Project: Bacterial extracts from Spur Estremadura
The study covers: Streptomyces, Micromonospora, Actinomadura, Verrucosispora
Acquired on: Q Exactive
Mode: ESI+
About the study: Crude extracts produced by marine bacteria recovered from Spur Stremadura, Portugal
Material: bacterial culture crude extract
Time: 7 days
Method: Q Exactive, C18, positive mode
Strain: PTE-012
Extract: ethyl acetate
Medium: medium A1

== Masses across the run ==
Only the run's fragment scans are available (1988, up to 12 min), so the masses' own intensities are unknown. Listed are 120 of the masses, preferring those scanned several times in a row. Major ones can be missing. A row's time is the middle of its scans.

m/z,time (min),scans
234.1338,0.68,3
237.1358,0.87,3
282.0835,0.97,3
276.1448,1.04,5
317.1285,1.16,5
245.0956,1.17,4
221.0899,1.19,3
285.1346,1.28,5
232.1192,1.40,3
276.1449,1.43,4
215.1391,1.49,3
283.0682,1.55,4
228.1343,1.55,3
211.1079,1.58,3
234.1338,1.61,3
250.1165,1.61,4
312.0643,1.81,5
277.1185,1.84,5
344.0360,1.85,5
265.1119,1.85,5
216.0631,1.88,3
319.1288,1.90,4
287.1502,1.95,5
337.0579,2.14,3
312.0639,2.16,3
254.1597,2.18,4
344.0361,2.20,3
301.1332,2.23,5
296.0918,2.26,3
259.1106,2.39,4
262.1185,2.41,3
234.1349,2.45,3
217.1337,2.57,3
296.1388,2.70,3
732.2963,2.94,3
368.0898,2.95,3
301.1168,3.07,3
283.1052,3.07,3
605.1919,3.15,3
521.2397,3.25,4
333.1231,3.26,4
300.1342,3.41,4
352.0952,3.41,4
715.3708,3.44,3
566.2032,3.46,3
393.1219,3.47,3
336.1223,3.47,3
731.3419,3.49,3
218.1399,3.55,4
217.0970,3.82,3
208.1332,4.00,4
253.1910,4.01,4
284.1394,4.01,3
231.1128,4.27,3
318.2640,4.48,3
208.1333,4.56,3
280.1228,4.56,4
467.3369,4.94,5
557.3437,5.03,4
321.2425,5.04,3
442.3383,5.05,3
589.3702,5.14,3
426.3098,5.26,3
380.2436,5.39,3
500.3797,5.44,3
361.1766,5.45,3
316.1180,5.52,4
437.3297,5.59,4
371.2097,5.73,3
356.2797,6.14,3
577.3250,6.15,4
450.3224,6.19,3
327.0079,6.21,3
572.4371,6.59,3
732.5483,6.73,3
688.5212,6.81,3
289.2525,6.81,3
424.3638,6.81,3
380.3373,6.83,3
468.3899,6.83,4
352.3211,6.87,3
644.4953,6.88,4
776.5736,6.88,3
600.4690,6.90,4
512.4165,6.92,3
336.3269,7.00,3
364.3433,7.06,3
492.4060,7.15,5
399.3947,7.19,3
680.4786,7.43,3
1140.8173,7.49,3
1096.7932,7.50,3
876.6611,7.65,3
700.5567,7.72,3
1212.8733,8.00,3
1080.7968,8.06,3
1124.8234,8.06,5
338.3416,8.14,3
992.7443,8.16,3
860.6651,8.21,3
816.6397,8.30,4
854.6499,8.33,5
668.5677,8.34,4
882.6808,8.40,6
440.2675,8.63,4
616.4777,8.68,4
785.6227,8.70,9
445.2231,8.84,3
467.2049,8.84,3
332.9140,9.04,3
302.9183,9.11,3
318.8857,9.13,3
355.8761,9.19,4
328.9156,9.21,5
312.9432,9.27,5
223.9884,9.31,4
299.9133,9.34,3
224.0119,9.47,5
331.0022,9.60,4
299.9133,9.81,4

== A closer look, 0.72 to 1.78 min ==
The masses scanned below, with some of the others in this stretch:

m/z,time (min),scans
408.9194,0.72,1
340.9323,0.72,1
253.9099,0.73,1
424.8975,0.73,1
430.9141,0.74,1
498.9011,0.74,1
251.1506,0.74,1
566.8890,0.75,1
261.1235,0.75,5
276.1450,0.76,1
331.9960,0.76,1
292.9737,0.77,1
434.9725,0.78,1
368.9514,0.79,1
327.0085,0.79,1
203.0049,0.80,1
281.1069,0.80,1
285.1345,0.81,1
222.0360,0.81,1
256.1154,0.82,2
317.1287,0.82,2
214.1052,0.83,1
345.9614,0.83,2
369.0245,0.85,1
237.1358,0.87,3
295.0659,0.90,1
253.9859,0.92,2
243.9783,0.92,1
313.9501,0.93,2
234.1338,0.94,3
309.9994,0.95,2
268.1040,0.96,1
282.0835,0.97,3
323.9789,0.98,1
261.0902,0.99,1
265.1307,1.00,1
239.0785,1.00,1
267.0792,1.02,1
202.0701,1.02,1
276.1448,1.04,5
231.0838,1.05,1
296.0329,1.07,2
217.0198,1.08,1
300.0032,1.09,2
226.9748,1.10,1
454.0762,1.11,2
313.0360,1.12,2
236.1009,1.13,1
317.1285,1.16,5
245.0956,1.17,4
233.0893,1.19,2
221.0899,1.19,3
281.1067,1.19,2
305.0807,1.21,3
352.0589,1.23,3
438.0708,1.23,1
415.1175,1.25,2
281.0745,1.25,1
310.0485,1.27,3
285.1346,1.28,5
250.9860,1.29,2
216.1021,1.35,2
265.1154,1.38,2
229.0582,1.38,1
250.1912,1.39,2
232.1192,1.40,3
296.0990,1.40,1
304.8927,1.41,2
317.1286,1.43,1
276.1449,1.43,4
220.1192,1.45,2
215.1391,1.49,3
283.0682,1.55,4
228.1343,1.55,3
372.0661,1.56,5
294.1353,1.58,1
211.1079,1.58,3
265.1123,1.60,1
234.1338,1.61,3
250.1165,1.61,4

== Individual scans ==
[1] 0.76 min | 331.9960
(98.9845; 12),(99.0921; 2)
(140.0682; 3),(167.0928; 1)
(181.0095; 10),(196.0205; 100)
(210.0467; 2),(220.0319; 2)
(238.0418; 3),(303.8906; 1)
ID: Tentative formulas, best first: C9H12NNaO7PS+, score 0.13. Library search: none.

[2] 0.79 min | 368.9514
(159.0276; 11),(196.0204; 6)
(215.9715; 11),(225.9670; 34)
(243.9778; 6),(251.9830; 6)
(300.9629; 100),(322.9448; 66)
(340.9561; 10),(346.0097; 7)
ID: Likely inorganic or metal-containing ion.

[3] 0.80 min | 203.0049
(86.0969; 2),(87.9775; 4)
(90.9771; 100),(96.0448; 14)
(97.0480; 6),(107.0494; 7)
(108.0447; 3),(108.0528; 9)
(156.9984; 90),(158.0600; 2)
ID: Precursor loses CH2O2 to 156.9984. No formula scored well. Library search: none.

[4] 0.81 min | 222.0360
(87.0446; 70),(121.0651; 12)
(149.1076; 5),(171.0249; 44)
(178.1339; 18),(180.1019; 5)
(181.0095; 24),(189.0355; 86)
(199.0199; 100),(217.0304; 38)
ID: By mass alone: 87.0446 C4H7O2+. No formula scored well. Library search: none.

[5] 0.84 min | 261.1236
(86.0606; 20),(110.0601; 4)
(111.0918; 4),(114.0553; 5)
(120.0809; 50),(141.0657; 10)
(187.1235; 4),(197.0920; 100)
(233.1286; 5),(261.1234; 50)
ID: Tentatively cyclo(Phe-4-Hyp), O=C1C(Cc2ccccc2)N=C(O)C2CC(O)CN12 or a related isomer (C14H16N2O3, [M+H]+).
Peak formulas, by exact mass:
261.1234: precursor
233.1286: C13H17N2O2+ (loss of CO)
197.0920: C9H13N2O3+ (loss of C5H4)
141.0657: C6H9N2O2+
120.0809: C8H10N+
114.0553: C5H8NO2+
86.0606: C4H8NO+
Structure candidates for C14H16N2O3 [M+H]+, most likely first:
cyclo(Phe-4-Hyp), O=C1C(Cc2ccccc2)N=C(O)C2CC(O)CN12 0.35
cyclo(-L-Phe-D-6-Hyp), O=C1C(Cc2ccccc2)N=C(O)C2(O)CCCN12 0.21
other 0.44

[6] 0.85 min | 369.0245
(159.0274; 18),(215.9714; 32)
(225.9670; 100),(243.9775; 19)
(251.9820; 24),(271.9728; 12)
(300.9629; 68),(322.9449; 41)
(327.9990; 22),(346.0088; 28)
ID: Likely inorganic or metal-containing ion.

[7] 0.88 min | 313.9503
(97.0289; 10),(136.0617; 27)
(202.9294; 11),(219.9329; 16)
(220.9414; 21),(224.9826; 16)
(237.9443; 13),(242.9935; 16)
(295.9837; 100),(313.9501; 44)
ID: Reads as iron adduct ion (FeC8H7N4O4Cl+).

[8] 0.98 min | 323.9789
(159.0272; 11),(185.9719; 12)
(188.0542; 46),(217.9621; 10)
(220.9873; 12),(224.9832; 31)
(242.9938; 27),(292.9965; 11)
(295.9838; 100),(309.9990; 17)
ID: Likely inorganic or metal-containing ion.

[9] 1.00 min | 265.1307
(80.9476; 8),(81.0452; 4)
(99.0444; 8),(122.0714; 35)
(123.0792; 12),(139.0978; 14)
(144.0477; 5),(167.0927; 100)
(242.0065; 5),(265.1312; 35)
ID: Ion C12H17N4O3+, likely [M+H]+ of C12H16N4O3; structure open.
Peak formulas, by exact mass:
265.1312: precursor
167.0927: C7H11N4O+ (loss of C5H6O2)
139.0978: C6H11N4+
123.0792: C6H9N3+•
122.0714: C6H8N3+
99.0444: C5H7O2+
81.0452: C4H5N2+

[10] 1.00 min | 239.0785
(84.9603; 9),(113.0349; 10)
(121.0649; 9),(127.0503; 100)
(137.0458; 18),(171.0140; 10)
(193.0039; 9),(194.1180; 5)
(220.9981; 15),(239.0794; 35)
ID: By mass alone: 127.0503 C5H7N2O2+. Tentative formulas, best first: C9H11N4O4+, score 0.14. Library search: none.

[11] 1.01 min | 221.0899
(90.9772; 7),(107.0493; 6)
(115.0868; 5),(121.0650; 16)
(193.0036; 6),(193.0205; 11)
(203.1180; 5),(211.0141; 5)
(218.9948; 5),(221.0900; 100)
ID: By mass alone: 115.0868 C5H11N2O+. No formula scored well. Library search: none.

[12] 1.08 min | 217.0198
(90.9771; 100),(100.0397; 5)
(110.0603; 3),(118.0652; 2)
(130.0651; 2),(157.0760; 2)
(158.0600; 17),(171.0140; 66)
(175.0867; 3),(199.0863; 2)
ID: Precursor loses CH2O2 to 171.0140. Tentative formulas, best first: C7H10N2O2PS+, score 0.08. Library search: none.

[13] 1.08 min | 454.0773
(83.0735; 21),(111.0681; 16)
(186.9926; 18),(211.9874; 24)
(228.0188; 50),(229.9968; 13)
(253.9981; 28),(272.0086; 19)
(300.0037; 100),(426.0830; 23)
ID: Precursor loses CO to 426.0830. Tentative formulas, best first: C14H22N3O10P2+, score 0.14. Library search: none.

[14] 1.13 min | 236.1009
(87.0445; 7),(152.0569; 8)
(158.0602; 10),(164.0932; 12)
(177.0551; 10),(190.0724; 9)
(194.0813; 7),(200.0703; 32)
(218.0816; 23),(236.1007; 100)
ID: By mass alone: 87.0445 C4H7O2+. No formula scored well. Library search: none.

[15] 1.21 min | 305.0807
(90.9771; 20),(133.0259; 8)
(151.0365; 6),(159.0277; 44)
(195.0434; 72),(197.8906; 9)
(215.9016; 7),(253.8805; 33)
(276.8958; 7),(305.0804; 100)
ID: Ion formula probably C19H13O4+.

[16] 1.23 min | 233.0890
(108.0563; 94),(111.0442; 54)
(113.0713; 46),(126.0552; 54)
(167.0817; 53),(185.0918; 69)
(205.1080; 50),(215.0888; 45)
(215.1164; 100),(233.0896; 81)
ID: Ion formula probably C10H14N2NaO3+. This ion alone may not settle the call.
Peak formulas, by exact mass:
233.0896: precursor
185.0918: C8H13N2O3+ (loss of C2HNa)
167.0817: C8H11N2O2+ (loss of C2H3NaO)
126.0552: C6H8NO2+
113.0713: C5H9N2O+
111.0442: C6H7O2+
108.0563: C7H8O+•

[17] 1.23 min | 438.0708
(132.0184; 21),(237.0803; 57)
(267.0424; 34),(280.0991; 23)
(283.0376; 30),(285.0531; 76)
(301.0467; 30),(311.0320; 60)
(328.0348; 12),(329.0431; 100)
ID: Tentative formulas, best first: C19H21ClN3O3S2+, score 0.09. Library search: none.

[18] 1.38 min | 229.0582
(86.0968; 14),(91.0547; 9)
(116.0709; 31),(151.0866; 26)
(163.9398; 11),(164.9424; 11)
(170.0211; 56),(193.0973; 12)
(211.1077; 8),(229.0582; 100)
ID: By mass alone: 116.0709 C5H10NO2+, 91.0547 C7H7+. Often a marker: 91.0547 (benzyl or tropylium); isomers are possible. No formula scored well. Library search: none.

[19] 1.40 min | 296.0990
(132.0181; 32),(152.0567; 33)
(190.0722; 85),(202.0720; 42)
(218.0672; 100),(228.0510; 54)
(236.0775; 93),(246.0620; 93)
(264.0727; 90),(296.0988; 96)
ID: Ion C11H14N5O5+, likely [M+H]+ of C11H13N5O5; structure open.
Peak formulas, by exact mass:
296.0988: precursor
264.0727: C10H10N5O4+ (loss of CH4O)
246.0620: C10H8N5O3+
236.0775: C9H10N5O3+ (loss of C2H4O2)
228.0510: C10H6N5O2+
218.0672: C9H8N5O2+ (loss of C2H6O3)
152.0567: C5H6N5O+

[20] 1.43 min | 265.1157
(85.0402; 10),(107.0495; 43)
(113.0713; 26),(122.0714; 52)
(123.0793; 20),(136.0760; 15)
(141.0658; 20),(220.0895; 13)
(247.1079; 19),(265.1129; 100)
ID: By mass alone: 141.0658 C6H9N2O2+, 136.0760 C8H10NO+, 113.0713 C5H9N2O+, 107.0495 C7H7O+, 85.0402 C3H5N2O+. Often a marker: 136.0760 (tyrosine immonium); isomers are possible. No formula scored well. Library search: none.

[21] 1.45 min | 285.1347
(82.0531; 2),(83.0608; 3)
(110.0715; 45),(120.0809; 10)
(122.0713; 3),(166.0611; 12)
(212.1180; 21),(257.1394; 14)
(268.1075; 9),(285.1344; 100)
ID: [M+H]+ of C15H16N4O2; probably CYCLO(-HIS-PHE), O=C1NC(Cc2cnc[nH]2)C(=O)NC1Cc1ccccc1 or a near isomer. Likely class: Carboxylic acids and derivatives.
Peak formulas, by exact mass:
285.1344: precursor
268.1075: C15H14N3O2+ (loss of NH3)
257.1394: C14H17N4O+ (loss of CO)
212.1180: C13H14N3+ (loss of C2H3NO2)
166.0611: C7H8N3O2+
122.0713: C6H8N3+
120.0809: C8H10N+
110.0715: C5H8N3+
83.0608: C4H7N2+

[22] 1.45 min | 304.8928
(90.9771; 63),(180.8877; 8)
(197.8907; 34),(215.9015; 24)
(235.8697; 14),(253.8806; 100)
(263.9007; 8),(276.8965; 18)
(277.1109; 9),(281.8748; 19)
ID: Likely inorganic or metal-containing ion.

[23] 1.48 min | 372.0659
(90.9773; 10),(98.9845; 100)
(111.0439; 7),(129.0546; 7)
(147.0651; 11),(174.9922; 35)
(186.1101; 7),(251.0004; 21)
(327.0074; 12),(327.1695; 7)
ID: Precursor loses C2H7N to 327.0074. Tentative formulas, best first: C9H20NNaO11P+, score 0.27. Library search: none.

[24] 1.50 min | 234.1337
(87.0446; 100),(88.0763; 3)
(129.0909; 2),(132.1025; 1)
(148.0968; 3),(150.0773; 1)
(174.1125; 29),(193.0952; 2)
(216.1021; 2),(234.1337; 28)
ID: [M+H]+ of C10H19NO5; best candidate, uncertain: 2-[2-acetyloxyethyl(2-hydroxyethyl)amino]ethyl acetate, CC(=O)OCCN(CCO)CCOC(C)=O.
Peak formulas, by exact mass:
234.1337: precursor
174.1125: C8H16NO3+ (loss of C2H4O2)
87.0446: C4H7O2+
Structure candidates for C10H19NO5 [M+H]+, most likely first:
2-[2-acetyloxyethyl(2-hydroxyethyl)amino]ethyl acetate, CC(=O)OCCN(CCO)CCOC(C)=O 0.64
other 0.36

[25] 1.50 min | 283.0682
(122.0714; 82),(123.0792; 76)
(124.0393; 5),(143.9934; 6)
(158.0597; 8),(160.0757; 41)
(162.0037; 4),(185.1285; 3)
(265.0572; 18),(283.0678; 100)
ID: Ion formula probably C11H15N4OS2+.
Peak formulas, by exact mass:
283.0678: precursor
265.0572: C11H13N4S2+ (loss of H2O)
162.0037: C5H8NOS2+
160.0757: C10H10NO+
158.0597: C10H8NO+
143.9934: C5H6NS2+
123.0792: C6H9N3+•
122.0714: C6H8N3+

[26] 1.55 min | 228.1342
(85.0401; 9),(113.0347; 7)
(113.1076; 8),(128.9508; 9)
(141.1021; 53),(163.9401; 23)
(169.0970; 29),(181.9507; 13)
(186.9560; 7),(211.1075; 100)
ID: Ion C10H18N3O3+, likely [M+H]+ of C10H17N3O3; structure open.
Peak formulas, by exact mass:
211.1075: C10H15N2O3+ (loss of NH3)
169.0970: C8H13N2O2+ (loss of C2H5NO)
141.1021: C7H13N2O+ (loss of C3H5NO2)
113.1076: C6H13N2+
113.0347: C4H5N2O2+
85.0401: C3H5N2O+
Structure candidates for C10H17N3O3 [M+H]+, most likely first:
Cordycedipeptide A, CCC(C)C1NC(=O)C(CC(N)=O)NC1=O 0.39
CC(C)CC1NC(=O)C(CC(N)=O)NC1=O 0.20
other 0.41

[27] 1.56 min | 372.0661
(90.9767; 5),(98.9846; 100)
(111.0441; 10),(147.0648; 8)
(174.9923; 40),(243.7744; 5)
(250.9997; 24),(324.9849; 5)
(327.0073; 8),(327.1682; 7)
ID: Tentative formulas, best first: C9H20NNaO11P+, score 0.27. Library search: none.

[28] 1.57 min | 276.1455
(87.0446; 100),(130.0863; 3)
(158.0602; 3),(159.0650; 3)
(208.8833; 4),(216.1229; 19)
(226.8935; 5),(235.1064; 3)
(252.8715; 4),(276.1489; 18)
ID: [M+H]+ of C12H21NO6, probably 2-[bis(2-acetyloxyethyl)amino]ethyl acetate, CC(=O)OCCN(CCOC(C)=O)CCOC(C)=O. Likely class: Carboxylic acids and derivatives.
Peak formulas, by exact mass:
216.1229: C10H18NO4+ from *CCN(CCOC(C)=O)CCOC(C)=O
87.0446: C4H7O2+ from *CCOC(C)=O
Structure candidates for C12H21NO6 [M+H]+, most likely first:
2-[bis(2-acetyloxyethyl)amino]ethyl acetate, CC(=O)OCCN(CCOC(C)=O)CCOC(C)=O 0.74
other 0.26

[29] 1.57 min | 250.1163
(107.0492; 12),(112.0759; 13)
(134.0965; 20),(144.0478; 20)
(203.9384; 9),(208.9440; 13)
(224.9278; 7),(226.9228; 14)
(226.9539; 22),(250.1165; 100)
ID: Comes out with scan 26, and together they fit one molecule, C10H17N3O3, as [M+H]+ there and [M+Na]+ here. That would make the ion C10H17N3NaO3+.

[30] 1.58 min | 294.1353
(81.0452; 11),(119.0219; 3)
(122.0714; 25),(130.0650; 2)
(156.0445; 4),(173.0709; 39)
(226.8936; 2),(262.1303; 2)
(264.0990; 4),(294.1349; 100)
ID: Formula C16H15N5O ([M+H]+), rings plus double bonds: 12. No structure assigned.
Peak formulas, by exact mass:
294.1349: precursor
173.0709: C10H9N2O+
156.0445: C10H6NO+
130.0650: C9H8N+
122.0714: C6H8N3+
81.0452: C4H5N2+

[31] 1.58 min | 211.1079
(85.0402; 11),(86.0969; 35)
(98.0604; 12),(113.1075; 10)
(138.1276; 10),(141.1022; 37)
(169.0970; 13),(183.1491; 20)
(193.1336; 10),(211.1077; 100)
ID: Comes out with scan 26, and the two masses fit one molecule, C10H17N3O3, as [M+H]+ there and [M+H-NH3]+ here. So this ion is probably C10H15N2O3+.
Peak formulas, by exact mass:
211.1077: precursor
169.0970: C8H13N2O2+ (loss of C2H2O)
141.1022: C7H13N2O+ (loss of C3H2O2)
113.1075: C6H13N2+ (loss of C4H2O3)
98.0604: C5H8NO+
86.0969: C5H12N+
85.0402: C3H5N2O+

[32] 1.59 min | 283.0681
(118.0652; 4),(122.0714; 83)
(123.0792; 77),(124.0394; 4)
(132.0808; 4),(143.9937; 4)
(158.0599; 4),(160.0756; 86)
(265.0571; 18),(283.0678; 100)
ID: Ion formula probably C11H15N4OS2+.
Peak formulas, by exact mass:
283.0678: precursor
265.0571: C11H13N4S2+ (loss of H2O)
160.0756: C10H10NO+
158.0599: C10H8NO+
143.9937: C5H6NS2+
132.0808: C9H10N+
123.0792: C6H9N3+•
122.0714: C6H8N3+
118.0652: C8H8N+

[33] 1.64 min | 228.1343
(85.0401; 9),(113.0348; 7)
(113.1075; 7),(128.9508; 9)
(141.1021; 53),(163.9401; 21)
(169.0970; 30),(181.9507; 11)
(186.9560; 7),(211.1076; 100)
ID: Ion C10H18N3O3+, likely [M+H]+ of C10H17N3O3; structure open.
Peak formulas, by exact mass:
211.1076: C10H15N2O3+ (loss of NH3)
169.0970: C8H13N2O2+ (loss of C2H5NO)
141.1021: C7H13N2O+ (loss of C3H5NO2)
113.1075: C6H13N2+
113.0348: C4H5N2O2+
85.0401: C3H5N2O+
Structure candidates for C10H17N3O3 [M+H]+, most likely first:
Cordycedipeptide A, CCC(C)C1NC(=O)C(CC(N)=O)NC1=O 0.39
CC(C)CC1NC(=O)C(CC(N)=O)NC1=O 0.20
other 0.41

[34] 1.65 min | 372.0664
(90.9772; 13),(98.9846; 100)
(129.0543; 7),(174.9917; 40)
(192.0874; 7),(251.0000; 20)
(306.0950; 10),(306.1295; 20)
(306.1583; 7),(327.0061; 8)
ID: Tentative formulas, best first: C16H16ClFNO6+, score 0.19. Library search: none.

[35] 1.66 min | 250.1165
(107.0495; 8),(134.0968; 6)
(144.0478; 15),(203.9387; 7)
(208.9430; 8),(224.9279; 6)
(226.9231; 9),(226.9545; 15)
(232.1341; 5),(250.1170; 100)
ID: Comes out with scan 26, and together they fit one molecule, C10H17N3O3, as [M+H]+ there and [M+Na]+ here. That would make the ion C10H17N3NaO3+.

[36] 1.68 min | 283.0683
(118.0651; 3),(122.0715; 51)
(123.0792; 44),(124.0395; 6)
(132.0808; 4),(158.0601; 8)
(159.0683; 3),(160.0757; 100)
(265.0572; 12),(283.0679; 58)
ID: Ion formula probably C11H15N4OS2+.
Peak formulas, by exact mass:
283.0679: precursor
265.0572: C11H13N4S2+ (loss of H2O)
160.0757: C10H10NO+
158.0601: C10H8NO+
123.0792: C6H9N3+•
122.0715: C6H8N3+

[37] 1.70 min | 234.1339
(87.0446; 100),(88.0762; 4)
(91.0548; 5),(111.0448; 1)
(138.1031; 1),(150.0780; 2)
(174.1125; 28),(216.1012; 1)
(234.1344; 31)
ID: [M+H]+ of C10H19NO5; best candidate, uncertain: 2-[2-acetyloxyethyl(2-hydroxyethyl)amino]ethyl acetate, CC(=O)OCCN(CCO)CCOC(C)=O.
Peak formulas, by exact mass:
234.1344: precursor
174.1125: C8H16NO3+ (loss of C2H4O2)
91.0548: C7H7+
88.0762: C4H10NO+
87.0446: C4H7O2+
Structure candidates for C10H19NO5 [M+H]+, most likely first:
2-[2-acetyloxyethyl(2-hydroxyethyl)amino]ethyl acetate, CC(=O)OCCN(CCO)CCOC(C)=O 0.64
other 0.36

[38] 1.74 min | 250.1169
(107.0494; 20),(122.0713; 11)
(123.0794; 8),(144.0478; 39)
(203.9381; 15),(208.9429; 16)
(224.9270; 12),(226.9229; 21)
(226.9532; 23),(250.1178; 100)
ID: Elutes with scan 26, and the two masses fit one molecule, C10H17N3O3, as [M+H]+ there and [M+Na]+ here. So this ion is probably C10H17N3NaO3+.

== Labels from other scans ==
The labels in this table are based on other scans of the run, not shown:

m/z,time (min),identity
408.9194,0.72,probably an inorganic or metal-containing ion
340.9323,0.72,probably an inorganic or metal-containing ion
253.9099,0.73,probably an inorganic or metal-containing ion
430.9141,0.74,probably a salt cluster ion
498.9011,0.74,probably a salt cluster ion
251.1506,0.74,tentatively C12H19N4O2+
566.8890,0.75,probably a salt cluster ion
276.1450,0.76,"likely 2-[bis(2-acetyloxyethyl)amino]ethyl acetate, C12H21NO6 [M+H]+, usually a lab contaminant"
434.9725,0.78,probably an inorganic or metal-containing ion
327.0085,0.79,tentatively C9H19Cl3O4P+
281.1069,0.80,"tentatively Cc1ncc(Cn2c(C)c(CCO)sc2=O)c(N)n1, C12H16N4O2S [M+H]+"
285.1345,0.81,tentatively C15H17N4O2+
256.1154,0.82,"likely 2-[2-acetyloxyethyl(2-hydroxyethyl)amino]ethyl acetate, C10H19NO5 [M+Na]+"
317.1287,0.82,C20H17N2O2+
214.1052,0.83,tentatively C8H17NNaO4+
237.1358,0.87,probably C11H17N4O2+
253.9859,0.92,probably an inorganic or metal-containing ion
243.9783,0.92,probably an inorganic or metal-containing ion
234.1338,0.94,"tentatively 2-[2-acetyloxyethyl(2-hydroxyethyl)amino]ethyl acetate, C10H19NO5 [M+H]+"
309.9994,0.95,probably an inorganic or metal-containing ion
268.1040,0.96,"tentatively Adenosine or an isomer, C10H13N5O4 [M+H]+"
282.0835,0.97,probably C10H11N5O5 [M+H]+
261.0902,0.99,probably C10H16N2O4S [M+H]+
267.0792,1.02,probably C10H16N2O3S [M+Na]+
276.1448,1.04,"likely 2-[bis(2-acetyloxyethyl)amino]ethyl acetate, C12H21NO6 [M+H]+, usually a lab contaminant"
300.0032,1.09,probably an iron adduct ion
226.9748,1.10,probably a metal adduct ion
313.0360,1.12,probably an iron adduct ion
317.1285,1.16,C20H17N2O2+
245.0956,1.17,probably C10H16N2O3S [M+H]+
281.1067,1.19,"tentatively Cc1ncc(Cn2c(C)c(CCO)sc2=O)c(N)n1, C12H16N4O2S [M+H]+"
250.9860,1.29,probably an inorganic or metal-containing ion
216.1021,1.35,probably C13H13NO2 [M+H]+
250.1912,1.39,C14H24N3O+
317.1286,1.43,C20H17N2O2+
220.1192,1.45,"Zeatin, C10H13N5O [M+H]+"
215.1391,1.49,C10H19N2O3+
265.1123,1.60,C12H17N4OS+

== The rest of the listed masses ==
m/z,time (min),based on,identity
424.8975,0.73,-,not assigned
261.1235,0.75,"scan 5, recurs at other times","tentatively cyclo(Phe-4-Hyp) or an isomer, C14H16N2O3 [M+H]+ (perhaps background, or a peak's tail)"
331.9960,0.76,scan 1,not assigned
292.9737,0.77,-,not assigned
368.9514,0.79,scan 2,probably an inorganic or metal-containing ion
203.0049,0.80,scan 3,not assigned
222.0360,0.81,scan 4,not assigned
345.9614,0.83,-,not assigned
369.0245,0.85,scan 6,probably an inorganic or metal-containing ion
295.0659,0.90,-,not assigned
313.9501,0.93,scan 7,probably an iron adduct ion
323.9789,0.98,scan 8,probably an inorganic or metal-containing ion
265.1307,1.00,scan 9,probably C12H16N4O3 [M+H]+
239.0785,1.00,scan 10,not assigned
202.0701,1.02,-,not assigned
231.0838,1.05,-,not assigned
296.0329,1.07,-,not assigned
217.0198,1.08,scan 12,not assigned
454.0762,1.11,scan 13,not assigned
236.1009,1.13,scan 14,not assigned
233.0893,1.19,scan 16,tentatively C10H14N2NaO3+
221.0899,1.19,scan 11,not assigned
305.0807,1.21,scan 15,tentatively C19H13O4+
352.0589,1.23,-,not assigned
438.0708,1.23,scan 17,not assigned
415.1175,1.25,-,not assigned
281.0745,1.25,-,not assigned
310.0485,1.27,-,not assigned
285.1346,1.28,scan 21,"likely CYCLO(-HIS-PHE) or an isomer, C15H16N4O2 [M+H]+"
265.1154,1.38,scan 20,not assigned
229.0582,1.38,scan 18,not assigned
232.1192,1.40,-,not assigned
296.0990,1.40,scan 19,probably C11H13N5O5 [M+H]+
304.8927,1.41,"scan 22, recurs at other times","probably an inorganic or metal-containing ion (perhaps background, or a peak's tail)"
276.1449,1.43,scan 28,"likely 2-[bis(2-acetyloxyethyl)amino]ethyl acetate, C12H21NO6 [M+H]+, usually a lab contaminant"
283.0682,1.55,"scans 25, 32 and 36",tentatively C11H15N4OS2+
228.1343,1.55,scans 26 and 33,probably C10H17N3O3 [M+H]+
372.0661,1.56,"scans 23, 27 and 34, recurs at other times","not assigned (perhaps background, or a peak's tail)"
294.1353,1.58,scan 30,probably C16H15N5O [M+H]+
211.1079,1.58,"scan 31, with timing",probably [M+H-NH3]+ of the molecule that gives 228.1343 (C10H17N3O3)
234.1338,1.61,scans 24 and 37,"tentatively 2-[2-acetyloxyethyl(2-hydroxyethyl)amino]ethyl acetate, C10H19NO5 [M+H]+"
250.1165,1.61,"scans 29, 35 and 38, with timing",probably [M+Na]+ of the molecule that gives 228.1343 (C10H17N3O3)

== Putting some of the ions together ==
- At 1.55 min, 3 masses probably come from one molecule, C10H17N3O3: 228.1343 [M+H]+, 250.1165 [M+Na]+ and 211.1079 [M+H-NH3]+.